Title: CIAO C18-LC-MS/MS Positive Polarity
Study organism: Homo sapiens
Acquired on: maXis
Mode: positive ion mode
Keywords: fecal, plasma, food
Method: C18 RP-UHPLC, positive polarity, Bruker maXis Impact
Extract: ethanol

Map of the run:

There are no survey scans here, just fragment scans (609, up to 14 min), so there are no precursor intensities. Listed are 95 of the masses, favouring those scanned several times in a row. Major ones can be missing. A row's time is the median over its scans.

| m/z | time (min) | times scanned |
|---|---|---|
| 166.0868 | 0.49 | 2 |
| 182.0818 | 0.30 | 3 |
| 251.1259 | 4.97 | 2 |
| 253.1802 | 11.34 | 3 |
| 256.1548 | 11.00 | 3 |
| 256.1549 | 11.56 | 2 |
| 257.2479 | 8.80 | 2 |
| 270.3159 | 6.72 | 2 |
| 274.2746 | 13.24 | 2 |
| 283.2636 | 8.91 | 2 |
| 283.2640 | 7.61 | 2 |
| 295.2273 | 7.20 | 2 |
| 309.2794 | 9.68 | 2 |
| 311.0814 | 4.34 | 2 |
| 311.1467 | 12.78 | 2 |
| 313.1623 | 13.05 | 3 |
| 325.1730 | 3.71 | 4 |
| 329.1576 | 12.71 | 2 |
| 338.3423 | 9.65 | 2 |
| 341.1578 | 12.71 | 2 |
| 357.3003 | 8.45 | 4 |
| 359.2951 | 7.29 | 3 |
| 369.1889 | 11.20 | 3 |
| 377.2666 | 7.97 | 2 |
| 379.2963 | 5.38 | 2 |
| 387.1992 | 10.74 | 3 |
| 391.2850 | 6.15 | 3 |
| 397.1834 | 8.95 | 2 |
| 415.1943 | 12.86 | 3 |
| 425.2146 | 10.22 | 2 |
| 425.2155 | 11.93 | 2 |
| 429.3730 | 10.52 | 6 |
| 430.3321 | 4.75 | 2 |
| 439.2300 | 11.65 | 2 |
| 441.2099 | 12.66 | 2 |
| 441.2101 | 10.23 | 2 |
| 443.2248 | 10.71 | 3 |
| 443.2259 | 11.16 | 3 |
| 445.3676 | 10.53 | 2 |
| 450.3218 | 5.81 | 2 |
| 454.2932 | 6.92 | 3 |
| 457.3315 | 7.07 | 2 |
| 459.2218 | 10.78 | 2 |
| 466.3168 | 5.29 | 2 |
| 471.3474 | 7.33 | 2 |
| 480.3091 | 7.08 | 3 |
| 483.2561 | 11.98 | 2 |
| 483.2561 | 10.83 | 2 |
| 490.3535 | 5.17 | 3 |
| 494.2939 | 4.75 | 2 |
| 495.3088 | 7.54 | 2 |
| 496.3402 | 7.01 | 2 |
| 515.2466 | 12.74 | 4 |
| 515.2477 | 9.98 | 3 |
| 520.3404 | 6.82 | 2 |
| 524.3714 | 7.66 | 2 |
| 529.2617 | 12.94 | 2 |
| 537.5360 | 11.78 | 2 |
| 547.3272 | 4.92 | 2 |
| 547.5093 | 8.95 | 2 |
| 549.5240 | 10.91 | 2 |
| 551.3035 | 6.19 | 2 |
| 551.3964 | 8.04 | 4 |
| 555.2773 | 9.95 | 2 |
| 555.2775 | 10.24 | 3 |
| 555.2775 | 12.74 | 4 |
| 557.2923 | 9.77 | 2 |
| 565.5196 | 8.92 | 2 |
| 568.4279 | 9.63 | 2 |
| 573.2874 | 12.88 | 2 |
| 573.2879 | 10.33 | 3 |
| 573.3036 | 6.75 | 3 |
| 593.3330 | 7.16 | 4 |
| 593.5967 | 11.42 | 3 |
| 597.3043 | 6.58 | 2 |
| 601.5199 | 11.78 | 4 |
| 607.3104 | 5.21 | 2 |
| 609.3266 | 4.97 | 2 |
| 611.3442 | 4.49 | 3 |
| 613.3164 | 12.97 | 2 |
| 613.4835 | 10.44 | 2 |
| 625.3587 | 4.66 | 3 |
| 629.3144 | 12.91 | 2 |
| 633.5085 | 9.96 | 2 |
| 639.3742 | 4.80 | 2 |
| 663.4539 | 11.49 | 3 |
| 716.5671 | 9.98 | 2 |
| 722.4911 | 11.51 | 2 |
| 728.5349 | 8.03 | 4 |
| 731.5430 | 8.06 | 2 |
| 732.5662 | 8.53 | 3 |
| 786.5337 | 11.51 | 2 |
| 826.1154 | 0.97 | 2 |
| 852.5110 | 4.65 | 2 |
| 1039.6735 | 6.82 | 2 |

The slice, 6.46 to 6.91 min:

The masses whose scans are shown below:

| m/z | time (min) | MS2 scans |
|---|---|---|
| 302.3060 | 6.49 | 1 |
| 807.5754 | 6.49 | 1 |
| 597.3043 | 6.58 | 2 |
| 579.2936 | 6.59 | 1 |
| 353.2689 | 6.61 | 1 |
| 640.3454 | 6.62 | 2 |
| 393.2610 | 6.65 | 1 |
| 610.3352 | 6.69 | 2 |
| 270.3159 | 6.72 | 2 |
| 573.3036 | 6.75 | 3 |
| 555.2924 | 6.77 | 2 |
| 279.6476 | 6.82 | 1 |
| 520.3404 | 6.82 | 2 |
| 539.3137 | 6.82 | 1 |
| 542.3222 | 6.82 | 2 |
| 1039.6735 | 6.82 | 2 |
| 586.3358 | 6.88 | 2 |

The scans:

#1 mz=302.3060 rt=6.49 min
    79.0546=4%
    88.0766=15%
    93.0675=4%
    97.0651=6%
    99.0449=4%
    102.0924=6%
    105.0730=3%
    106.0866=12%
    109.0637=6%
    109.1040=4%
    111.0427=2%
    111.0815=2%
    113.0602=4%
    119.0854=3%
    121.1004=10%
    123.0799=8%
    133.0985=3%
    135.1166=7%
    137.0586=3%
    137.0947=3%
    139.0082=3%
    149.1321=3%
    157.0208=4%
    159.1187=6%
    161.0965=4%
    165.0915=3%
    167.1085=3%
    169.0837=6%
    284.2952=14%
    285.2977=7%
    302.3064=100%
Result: Ion formula C18H40NO2+; adduct and structure open.

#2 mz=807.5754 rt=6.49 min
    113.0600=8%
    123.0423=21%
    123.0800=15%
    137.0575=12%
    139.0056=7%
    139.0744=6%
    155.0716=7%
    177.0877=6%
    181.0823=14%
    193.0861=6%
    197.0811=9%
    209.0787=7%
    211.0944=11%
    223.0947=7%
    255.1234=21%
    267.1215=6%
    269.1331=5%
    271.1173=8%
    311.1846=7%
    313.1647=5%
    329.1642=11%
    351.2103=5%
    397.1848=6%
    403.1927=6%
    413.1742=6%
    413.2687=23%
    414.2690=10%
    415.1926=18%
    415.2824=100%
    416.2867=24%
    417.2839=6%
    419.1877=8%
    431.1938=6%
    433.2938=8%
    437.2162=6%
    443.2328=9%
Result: Tentative composition C48H80NaO8+. (p = 0.86).
Assigned peaks: m/z 437.2162 C21H34NaO8+ | m/z 433.2938 C24H42NaO5+ | m/z 417.2839 C20H42NaO7+ | m/z 415.2824 C24H40NaO4+ | m/z 403.1927 C26H27O4+ | m/z 397.1848 C18H30NaO8+ | m/z 313.1647 C16H25O6+ | m/z 311.1846 C15H28NaO5+ | m/z 269.1331 C21H17+ | m/z 267.1215 C12H20NaO5+ | m/z 223.0947 C10H16NaO4+ | m/z 211.0944 C9H16NaO4+ | m/z 193.0861 C11H13O3+ | m/z 155.0716 C8H11O3+ | m/z 139.0744 C6H12NaO2+ | m/z 113.0600 C6H9O2+

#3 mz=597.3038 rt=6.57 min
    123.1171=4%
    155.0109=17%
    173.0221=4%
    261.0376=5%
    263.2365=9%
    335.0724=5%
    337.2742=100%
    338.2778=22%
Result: A weak lead: LPI 18:2, C27H49O12P, [M+H]+. (p = 0.66).
Assigned peaks: m/z 337.2742 C21H37O3+ | m/z 261.0376 C6H14O9P+ | m/z 173.0221 C3H10O6P+ | m/z 155.0109 C3H8O5P+ | m/z 123.1171 C9H15+

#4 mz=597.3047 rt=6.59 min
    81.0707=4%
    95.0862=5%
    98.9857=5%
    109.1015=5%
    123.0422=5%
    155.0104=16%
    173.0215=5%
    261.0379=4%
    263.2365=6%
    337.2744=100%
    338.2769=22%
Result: A weak lead: LPI 18:2, C27H49O12P, [M+H]+. (p = 0.66).
Assigned peaks: m/z 337.2744 C21H37O3+ | m/z 261.0379 C6H14O9P+ | m/z 173.0215 C3H10O6P+ | m/z 155.0104 C3H8O5P+ | m/z 109.1015 C8H13+ | m/z 95.0862 C7H11+ | m/z 81.0707 C6H9+

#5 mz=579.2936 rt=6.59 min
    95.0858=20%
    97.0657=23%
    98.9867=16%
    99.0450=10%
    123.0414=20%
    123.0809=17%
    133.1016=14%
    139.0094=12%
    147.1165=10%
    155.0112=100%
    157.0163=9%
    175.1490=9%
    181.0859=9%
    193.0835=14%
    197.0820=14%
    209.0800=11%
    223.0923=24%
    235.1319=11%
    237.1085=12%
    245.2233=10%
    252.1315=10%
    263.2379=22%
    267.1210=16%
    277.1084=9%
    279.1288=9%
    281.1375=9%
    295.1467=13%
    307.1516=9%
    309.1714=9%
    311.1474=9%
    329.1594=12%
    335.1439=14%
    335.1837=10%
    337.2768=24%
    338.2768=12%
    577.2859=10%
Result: Tentative composition C32H44NaO8+. (p = 0.52).
Assigned peaks: m/z 335.1837 C17H28NaO5+ | m/z 311.1474 C14H24NaO6+ | m/z 309.1714 C17H25O5+ | m/z 307.1516 C15H24NaO5+ | m/z 281.1375 C13H22NaO5+ | m/z 277.1084 C15H17O5+ | m/z 267.1210 C12H20NaO5+ | m/z 263.2379 C18H31O+ | m/z 235.1319 C12H20NaO3+ | m/z 193.0835 C9H14NaO3+ | m/z 181.0859 C10H13O3+ | m/z 175.1490 C13H19+ | m/z 147.1165 C11H15+ | m/z 133.1016 C10H13+ | m/z 99.0450 C5H7O2+ | m/z 97.0657 C6H9O+ | m/z 95.0858 C7H11+

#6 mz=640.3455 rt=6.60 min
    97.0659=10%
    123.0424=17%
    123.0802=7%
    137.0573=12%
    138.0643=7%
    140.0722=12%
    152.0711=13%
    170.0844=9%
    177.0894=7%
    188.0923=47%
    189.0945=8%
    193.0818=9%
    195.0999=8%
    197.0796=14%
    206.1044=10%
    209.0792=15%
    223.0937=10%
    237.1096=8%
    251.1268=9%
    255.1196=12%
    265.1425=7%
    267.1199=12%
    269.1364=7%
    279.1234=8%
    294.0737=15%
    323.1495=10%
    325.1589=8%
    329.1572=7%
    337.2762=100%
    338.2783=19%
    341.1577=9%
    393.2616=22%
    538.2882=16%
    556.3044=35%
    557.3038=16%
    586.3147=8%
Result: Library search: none. No formula scored well. Small ions: 152.0711 C8H10NO2+.

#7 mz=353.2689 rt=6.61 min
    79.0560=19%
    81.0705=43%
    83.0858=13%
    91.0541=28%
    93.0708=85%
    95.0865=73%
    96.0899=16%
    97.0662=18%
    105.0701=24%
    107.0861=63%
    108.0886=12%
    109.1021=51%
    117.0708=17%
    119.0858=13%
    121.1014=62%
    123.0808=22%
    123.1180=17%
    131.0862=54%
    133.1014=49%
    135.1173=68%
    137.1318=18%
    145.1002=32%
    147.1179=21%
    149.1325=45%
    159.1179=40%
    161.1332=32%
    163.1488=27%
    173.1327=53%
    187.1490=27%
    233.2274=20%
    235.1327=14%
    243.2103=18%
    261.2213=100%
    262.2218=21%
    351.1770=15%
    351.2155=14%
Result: Lipid MG 18:3 (C21H36O4, [M+H]+); chains and positions are not fixed. (p = 0.91).
Assigned peaks: m/z 261.2213 C18H29O+ (loss of C3H8O3) | m/z 233.2274 C17H29+ | m/z 187.1490 C14H19+ | m/z 173.1327 C13H17+ | m/z 163.1488 C12H19+ | m/z 161.1332 C12H17+ | m/z 159.1179 C12H15+ | m/z 149.1325 C11H17+ | m/z 147.1179 C11H15+ | m/z 135.1173 C10H15+ | m/z 133.1014 C10H13+ | m/z 131.0862 C10H11+ | m/z 123.1180 C9H15+ | m/z 119.0858 C9H11+ | m/z 117.0708 C9H9+ | m/z 109.1021 C8H13+ | m/z 107.0861 C8H11+ | m/z 105.0701 C8H9+ | m/z 95.0865 C7H11+ | m/z 93.0708 C7H9+ | m/z 91.0541 C7H7+ | m/z 83.0858 C6H11+ | m/z 81.0705 C6H9+

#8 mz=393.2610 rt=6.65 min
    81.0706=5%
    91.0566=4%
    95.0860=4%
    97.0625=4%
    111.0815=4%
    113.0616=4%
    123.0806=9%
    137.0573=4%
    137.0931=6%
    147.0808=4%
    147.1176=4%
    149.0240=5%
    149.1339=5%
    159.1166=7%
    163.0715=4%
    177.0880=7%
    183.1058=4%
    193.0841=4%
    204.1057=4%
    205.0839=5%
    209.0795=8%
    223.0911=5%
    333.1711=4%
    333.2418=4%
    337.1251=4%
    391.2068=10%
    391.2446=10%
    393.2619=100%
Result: Tentative composition C21H38NaO5+. The call may need more than this one scan. (p = 0.64).
Assigned peaks: m/z 393.2619 C21H38NaO5+ (precursor) | m/z 333.2418 C19H34NaO3+ (loss of C2H4O2) | m/z 205.0839 C10H14NaO3+ | m/z 193.0841 C9H14NaO3+ | m/z 159.1166 C12H15+ | m/z 149.1339 C11H17+ | m/z 147.1176 C11H15+ | m/z 147.0808 C10H11O+ | m/z 111.0815 C7H11O+ | m/z 97.0625 C4H10NaO+ | m/z 95.0860 C7H11+ | m/z 81.0706 C6H9+

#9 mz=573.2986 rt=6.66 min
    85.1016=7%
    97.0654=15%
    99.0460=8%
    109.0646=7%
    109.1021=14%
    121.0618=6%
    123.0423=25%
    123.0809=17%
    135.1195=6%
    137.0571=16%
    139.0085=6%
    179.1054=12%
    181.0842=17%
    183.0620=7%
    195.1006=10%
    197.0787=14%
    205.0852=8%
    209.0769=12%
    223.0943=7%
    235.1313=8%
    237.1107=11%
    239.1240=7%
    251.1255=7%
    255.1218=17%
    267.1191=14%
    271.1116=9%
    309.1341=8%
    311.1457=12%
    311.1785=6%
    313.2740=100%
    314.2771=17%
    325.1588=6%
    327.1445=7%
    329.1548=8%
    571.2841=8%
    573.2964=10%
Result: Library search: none. No formula scored well. Small ions: 109.1021 C8H13+, 97.0654 C6H9O+, 85.1016 C6H13+.

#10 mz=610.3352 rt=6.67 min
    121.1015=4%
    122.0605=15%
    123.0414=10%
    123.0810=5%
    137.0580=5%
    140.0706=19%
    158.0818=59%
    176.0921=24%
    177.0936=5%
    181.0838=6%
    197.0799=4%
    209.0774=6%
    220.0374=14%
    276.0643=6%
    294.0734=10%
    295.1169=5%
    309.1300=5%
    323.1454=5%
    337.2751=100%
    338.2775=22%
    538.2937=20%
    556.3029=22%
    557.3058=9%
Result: Tentative composition C28H53NO11P+. (p = 0.66).
Assigned peaks: m/z 538.2937 C28H45NO7P+ | m/z 337.2751 C21H37O3+ | m/z 323.1454 C24H19O+ | m/z 276.0643 C10H15NO6P+ | m/z 220.0374 C7H11NO5P+ | m/z 176.0921 C7H14NO4+ | m/z 158.0818 C7H12NO3+ | m/z 140.0706 C7H10NO2+ | m/z 122.0605 C7H8NO+

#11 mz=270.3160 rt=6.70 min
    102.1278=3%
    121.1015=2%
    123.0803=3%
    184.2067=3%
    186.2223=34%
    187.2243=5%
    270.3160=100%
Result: Ion formula C18H40N+; adduct and structure open. A better scan would help confirm this. (p = 0.97).
Assigned peaks: m/z 270.3160 C18H40N+ (precursor) | m/z 186.2223 C12H28N+ (loss of C6H12) | m/z 184.2067 C12H26N+ (loss of C6H14) | m/z 102.1278 C6H16N+

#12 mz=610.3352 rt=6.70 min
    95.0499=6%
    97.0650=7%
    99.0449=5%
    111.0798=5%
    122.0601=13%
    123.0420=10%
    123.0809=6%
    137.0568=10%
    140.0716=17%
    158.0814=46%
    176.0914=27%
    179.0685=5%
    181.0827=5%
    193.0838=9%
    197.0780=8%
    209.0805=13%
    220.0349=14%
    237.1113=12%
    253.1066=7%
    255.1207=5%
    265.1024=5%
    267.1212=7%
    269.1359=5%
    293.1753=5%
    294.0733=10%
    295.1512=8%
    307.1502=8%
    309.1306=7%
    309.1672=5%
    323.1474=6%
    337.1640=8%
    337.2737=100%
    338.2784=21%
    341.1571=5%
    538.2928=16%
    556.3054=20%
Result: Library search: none. No formula scored well. Precursor loses 3 H2O to 556.3054. Small ions: 140.0716 C7H10NO2+, 122.0601 C7H8NO+, 99.0449 C5H7O2+, 97.0650 C6H9O+, 95.0499 C6H7O+.

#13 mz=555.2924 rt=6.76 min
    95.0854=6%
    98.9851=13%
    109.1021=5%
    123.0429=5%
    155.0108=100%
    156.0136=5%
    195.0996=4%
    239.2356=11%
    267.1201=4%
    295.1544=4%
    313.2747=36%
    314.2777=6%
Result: Likely the lipid LPI 16:0 (C25H49O12P, [M+H-H2O]+). (p = 0.71).
Assigned peaks: m/z 313.2747 C19H37O3+ | m/z 295.1544 C16H23O5+ | m/z 155.0108 C3H8O5P+ | m/z 109.1021 C8H13+ | m/z 98.9851 H4O4P+ | m/z 95.0854 C7H11+

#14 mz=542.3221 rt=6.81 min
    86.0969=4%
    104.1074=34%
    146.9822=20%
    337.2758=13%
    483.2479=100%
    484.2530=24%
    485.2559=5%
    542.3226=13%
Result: Ion formula C26H50NNaO7P+; adduct and structure open.

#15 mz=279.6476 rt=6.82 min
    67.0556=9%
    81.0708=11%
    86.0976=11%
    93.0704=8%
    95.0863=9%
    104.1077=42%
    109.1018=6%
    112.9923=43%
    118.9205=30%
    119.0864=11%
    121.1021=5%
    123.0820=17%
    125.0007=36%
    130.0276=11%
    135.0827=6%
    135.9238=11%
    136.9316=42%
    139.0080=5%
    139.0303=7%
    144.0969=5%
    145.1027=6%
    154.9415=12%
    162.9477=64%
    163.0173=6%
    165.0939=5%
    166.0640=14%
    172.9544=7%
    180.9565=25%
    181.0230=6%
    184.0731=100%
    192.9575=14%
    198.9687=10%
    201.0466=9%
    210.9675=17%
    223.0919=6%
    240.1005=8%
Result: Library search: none. No formula scored well.

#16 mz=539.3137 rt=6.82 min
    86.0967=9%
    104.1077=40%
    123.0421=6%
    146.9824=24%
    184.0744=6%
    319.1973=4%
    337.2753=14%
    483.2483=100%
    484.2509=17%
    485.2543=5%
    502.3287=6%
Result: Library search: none. No formula scored well. Small ions: 104.1077 C5H14NO+, 86.0967 C5H12N+.

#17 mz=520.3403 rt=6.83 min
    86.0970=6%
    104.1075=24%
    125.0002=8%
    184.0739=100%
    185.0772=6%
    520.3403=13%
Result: Lipid: LPC 18:2 (C26H50NO7P, [M+H]+). Double-bond position and branching are not determined.
Assigned peaks: m/z 520.3403 C26H51NO7P+ (precursor) | m/z 184.0739 C5H15NO4P+ | m/z 125.0002 C2H6O4P+ | m/z 104.1075 C5H14NO+ | m/z 86.0970 C5H12N+

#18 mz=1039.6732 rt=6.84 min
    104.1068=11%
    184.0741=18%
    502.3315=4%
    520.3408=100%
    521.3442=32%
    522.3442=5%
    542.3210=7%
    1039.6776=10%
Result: Comes out with scan 17, and together they fit one molecule, C26H50NO7P, as [M+H]+ there and [2M+H]+ here. The ion is then C52H101N2O14P2+.

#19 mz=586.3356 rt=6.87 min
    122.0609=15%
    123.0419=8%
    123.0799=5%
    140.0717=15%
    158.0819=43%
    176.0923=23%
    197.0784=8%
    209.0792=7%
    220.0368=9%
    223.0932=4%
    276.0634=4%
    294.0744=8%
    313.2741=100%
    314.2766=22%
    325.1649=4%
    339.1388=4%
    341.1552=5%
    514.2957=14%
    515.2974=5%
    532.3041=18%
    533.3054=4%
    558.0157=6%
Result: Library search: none. No formula scored well. Precursor loses 3 H2O to 532.3041. Small ions: 158.0819 C7H12NO3+, 140.0717 C7H10NO2+, 122.0609 C7H8NO+.

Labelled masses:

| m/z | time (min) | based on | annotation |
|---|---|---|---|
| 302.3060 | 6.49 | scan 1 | probably C18H40NO2+ |
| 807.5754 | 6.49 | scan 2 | tentatively C48H80NaO8+ |
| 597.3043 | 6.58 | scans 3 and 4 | tentatively LPI 18:2, C27H49O12P [M+H]+ |
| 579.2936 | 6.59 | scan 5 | tentatively C32H44NaO8+ |
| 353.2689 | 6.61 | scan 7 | MG 18:3, C21H36O4 [M+H]+ |
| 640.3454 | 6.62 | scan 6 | not assigned |
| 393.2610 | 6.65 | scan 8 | tentatively C21H38NaO5+ |
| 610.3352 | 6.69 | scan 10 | tentatively C28H53NO11P+ |
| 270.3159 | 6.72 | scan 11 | probably C18H40N+ |
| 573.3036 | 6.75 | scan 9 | not assigned |
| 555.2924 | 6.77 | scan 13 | likely LPI 16:0, C25H49O12P [M+H-H2O]+ |
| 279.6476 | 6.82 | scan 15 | not assigned |
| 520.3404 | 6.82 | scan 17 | LPC 18:2, C26H50NO7P [M+H]+ |
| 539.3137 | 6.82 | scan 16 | not assigned |
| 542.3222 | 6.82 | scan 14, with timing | probably [M+Na]+ of the molecule that gives 520.3404 (LPC 18:2) |
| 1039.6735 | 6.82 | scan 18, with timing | probably [2M+H]+ of the molecule that gives 520.3404 (LPC 18:2) |
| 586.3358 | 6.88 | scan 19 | not assigned |

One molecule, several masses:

- At 6.82 min, 3 masses probably come from one molecule, LPC 18:2 (C26H50NO7P): 520.3404 [M+H]+, 542.3222 [M+Na]+ and 1039.6735 [2M+H]+.